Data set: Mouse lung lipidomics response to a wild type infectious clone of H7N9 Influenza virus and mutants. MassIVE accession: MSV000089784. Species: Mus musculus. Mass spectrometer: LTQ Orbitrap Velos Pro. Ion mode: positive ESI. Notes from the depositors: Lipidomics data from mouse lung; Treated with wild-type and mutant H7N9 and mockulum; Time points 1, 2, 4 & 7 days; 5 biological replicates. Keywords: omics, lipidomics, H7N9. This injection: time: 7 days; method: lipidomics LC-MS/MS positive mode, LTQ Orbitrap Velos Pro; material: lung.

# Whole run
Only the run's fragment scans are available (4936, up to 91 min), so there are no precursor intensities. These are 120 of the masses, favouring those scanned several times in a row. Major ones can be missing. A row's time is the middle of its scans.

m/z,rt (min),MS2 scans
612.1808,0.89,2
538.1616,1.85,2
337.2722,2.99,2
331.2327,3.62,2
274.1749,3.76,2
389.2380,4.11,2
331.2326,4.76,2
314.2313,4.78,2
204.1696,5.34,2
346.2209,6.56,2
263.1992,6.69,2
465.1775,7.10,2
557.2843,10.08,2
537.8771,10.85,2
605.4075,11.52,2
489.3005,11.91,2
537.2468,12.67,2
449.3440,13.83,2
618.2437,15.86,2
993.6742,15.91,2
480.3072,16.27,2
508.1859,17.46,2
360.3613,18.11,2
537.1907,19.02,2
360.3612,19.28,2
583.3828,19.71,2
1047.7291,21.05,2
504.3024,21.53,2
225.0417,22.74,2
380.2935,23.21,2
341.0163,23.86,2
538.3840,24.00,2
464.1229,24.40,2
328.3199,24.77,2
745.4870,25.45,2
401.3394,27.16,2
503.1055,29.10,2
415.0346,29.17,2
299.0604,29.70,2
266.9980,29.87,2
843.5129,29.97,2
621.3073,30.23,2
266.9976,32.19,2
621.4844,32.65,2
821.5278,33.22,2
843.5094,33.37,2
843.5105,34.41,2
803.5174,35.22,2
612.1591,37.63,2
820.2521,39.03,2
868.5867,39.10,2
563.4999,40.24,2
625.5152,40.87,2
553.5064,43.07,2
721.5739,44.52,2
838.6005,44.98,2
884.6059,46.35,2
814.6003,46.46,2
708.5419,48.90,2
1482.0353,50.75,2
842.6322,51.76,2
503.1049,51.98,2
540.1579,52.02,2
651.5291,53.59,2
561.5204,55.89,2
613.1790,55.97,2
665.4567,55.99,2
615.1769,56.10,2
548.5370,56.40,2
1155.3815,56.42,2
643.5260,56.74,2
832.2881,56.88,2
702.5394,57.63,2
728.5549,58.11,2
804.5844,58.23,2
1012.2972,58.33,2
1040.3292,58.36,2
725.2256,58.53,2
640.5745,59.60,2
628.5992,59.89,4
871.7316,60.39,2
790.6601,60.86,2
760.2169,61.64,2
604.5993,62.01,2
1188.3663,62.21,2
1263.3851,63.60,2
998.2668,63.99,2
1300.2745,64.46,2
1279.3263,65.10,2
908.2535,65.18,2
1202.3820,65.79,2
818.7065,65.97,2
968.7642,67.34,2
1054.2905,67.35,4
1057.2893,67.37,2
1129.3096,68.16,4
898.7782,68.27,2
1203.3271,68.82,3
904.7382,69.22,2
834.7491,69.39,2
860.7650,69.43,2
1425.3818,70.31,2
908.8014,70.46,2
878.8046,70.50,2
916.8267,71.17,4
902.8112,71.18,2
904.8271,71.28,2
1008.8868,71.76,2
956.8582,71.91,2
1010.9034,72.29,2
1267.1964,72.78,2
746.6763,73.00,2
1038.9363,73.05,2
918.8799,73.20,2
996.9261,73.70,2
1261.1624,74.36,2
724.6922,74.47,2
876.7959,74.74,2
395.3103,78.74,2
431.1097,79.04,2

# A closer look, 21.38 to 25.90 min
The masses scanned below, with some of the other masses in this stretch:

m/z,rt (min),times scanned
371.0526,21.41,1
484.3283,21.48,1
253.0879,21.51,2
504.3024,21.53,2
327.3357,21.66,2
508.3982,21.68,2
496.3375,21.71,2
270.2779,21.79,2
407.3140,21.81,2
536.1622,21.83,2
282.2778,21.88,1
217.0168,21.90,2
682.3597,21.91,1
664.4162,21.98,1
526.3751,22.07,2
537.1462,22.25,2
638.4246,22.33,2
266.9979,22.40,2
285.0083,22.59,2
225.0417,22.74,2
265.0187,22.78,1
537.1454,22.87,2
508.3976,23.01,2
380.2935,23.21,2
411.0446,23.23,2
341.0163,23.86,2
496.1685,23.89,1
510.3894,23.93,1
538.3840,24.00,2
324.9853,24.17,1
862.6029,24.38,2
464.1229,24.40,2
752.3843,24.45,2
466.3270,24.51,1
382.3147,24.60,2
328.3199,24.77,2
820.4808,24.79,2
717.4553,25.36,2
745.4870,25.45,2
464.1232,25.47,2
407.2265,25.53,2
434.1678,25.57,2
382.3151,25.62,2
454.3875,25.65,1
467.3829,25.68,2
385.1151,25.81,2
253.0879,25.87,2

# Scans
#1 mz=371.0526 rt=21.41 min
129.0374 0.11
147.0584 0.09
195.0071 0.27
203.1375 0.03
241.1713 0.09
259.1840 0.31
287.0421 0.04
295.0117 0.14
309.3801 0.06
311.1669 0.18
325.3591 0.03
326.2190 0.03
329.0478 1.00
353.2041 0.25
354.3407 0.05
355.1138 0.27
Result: Likely metal adduct ion. A better scan would help confirm this.

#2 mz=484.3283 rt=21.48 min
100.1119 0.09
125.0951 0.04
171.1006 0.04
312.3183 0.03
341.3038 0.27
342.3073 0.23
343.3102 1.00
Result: Neutral losses: C2H8NO4P to 343.3102. Low-mass fragments fit 100.1119 C6H14N+. Formula: undetermined. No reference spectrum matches.

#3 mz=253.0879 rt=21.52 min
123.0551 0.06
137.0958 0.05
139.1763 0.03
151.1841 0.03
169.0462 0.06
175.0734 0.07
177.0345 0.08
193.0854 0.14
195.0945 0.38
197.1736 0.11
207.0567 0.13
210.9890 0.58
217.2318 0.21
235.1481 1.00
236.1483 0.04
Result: Low-mass fragments fit 137.0958 C9H13O+. Formula: undetermined. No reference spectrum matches.

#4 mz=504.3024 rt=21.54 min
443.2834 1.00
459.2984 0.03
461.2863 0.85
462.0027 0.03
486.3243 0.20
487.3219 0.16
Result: Ion formula C23H48NNaO7P+; adduct and structure open. A better scan would help confirm this.

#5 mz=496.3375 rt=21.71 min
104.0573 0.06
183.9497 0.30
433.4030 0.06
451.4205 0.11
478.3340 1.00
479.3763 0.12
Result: Ion formula C24H51NO7P+; adduct and structure open. A better scan would help confirm this.

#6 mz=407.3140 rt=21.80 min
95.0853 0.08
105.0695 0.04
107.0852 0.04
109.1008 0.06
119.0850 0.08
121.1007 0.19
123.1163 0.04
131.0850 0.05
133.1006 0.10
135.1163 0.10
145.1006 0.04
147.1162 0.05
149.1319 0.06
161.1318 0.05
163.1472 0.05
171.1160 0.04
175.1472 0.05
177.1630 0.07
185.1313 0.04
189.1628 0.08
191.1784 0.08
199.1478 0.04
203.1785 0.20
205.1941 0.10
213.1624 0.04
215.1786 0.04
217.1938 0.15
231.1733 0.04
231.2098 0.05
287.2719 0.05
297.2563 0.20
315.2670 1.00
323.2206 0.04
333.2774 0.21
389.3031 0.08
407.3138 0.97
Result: Fragment formulas: 333.2774 C22H37O2+, 315.2670 C22H35O+. Likely formula C25H42O4 ([M+H]+, ion C25H43O4+).

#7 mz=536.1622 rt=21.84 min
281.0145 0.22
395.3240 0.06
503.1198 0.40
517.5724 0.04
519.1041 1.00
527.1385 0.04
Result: Likely siloxane background ion. A better scan would help confirm this.

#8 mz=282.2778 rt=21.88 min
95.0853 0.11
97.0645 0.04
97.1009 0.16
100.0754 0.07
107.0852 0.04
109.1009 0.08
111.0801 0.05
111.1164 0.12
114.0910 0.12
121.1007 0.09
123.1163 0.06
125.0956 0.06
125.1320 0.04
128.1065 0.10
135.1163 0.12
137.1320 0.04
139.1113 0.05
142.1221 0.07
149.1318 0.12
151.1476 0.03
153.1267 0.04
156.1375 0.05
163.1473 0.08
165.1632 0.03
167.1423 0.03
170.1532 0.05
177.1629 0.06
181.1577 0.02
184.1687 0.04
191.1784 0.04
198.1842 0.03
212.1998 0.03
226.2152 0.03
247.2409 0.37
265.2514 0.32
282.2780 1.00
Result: Neutral losses: NH3 to 265.2514, H2O + NH3 to 247.2409. Assigned product ions: 265.2514 C18H33O+, 247.2409 C18H31+. A weak lead: FA 18:1 amide, C18H35NO, [M+H]+.

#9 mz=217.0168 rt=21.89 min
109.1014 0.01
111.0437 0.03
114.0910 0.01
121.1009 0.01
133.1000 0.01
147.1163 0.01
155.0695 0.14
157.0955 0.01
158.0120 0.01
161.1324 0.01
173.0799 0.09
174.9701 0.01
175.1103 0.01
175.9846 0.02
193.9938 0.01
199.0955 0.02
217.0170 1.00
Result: Low-mass fragments fit 111.0437 C6H7O2+. Formula: undetermined. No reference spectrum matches.

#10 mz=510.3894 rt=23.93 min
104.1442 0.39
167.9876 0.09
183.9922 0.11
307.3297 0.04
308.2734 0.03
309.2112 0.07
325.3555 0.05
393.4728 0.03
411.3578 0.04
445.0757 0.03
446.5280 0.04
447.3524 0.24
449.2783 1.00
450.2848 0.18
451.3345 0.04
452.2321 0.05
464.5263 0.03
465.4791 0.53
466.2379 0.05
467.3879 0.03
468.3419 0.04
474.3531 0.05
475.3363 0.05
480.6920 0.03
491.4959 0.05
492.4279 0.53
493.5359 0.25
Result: Best ion formula, uncertain: C26H57NO6P+. A better scan would help confirm this. Much of the strong signal is not assigned to this ion.

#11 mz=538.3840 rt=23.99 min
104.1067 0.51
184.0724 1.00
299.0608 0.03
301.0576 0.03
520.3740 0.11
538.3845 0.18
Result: Assigned ions: 184.0724 C5H15NO4P+, 104.1067 C5H14NO+. LPC 19:0, C27H56NO7P, [M+H]+; lysophosphatidylcholine by its class-specific fragments. Branching and the place of the chain on the backbone are not determined.

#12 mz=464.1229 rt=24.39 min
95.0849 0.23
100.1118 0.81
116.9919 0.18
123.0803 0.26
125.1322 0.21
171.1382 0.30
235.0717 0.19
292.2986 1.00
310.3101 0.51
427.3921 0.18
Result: Low-mass fragments fit 125.1322 C9H17+, 123.0803 C8H11O+, 100.1118 C6H14N+, 95.0849 C7H11+. Formula: undetermined. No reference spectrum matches.

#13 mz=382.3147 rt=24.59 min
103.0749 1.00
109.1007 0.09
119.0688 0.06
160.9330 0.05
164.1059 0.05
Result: Low-mass fragments fit 109.1007 C8H13+, 103.0749 C5H11O2+. Formula: undetermined. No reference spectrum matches.

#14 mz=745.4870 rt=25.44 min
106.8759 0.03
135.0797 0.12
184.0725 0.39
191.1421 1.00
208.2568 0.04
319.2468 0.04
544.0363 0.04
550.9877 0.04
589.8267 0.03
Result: Formula candidates: C42H70N2O7P+ 0.09. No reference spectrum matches.

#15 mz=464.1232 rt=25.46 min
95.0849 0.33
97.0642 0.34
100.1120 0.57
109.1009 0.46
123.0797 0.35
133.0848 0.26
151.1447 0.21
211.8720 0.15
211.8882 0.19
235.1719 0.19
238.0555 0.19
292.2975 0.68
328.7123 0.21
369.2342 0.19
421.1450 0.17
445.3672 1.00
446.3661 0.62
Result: Low-mass fragments fit 109.1009 C8H13+, 100.1120 C6H14N+, 95.0849 C7H11+. Formula: undetermined. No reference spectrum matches.

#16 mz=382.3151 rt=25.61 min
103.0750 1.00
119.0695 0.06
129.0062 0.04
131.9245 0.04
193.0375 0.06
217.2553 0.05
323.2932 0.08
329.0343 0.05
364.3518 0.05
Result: Low-mass fragments fit 119.0695 C5H11O3+, 103.0750 C5H11O2+. Formula: undetermined. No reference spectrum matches.

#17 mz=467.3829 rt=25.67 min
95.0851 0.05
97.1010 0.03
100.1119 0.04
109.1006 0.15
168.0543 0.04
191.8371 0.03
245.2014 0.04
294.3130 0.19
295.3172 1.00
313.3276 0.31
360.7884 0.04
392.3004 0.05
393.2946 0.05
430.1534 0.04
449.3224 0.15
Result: Low-mass fragments fit 109.1006 C8H13+, 95.0851 C7H11+. Formula: undetermined. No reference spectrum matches.

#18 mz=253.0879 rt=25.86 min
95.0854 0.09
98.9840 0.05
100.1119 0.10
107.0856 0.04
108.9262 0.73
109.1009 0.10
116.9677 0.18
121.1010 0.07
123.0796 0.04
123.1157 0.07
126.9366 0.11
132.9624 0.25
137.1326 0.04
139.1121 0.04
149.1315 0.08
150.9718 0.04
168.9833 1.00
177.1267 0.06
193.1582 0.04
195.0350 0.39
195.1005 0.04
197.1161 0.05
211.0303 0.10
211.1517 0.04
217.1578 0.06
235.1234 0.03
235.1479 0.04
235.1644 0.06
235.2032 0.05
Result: Low-mass fragments fit 149.1315 C11H17+, 123.1157 C9H15+, 121.1010 C9H13+, 109.1009 C8H13+, 95.0854 C7H11+. Formula: undetermined. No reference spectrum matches.

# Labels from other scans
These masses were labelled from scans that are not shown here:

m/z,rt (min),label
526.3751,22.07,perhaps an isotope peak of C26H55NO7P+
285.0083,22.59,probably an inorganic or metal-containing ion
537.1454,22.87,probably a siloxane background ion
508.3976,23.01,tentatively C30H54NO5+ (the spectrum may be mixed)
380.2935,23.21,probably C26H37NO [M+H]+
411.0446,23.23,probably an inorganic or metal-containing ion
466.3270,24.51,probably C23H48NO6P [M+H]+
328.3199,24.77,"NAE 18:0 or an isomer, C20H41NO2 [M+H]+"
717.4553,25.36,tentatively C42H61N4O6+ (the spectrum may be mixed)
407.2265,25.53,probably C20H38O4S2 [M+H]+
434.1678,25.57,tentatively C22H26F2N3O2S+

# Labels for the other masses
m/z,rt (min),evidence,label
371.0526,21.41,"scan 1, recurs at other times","probably a metal adduct ion (perhaps background, or a peak's tail)"
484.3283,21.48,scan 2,unknown
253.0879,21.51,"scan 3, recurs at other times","unknown (perhaps background, or a peak's tail)"
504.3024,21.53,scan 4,probably C23H48NNaO7P+
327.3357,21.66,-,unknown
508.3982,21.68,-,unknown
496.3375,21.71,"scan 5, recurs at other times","probably C24H51NO7P+ (perhaps background, or a peak's tail)"
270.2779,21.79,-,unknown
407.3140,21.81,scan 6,probably C25H42O4 [M+H]+
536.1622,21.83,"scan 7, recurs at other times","probably a siloxane background ion (perhaps background, or a peak's tail)"
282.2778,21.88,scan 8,"tentatively FA 18:1 amide, C18H35NO [M+H]+, usually a lab contaminant"
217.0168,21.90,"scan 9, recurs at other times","unknown (perhaps background, or a peak's tail)"
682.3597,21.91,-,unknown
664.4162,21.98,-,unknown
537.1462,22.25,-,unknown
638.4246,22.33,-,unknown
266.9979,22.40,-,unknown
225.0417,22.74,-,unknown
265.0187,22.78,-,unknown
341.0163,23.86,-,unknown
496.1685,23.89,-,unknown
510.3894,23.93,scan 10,tentatively C26H57NO6P+ (the spectrum may be mixed)
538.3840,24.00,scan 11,"LPC 19:0, C27H56NO7P [M+H]+"
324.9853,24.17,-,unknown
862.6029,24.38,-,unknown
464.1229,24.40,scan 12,unknown
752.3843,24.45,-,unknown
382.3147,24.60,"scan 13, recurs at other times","unknown (perhaps background, or a peak's tail)"
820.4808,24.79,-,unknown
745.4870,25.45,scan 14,unknown
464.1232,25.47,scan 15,unknown
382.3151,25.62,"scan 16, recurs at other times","unknown (perhaps background, or a peak's tail)"
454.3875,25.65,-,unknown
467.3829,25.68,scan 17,unknown
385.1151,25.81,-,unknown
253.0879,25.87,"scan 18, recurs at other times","unknown (perhaps background, or a peak's tail)"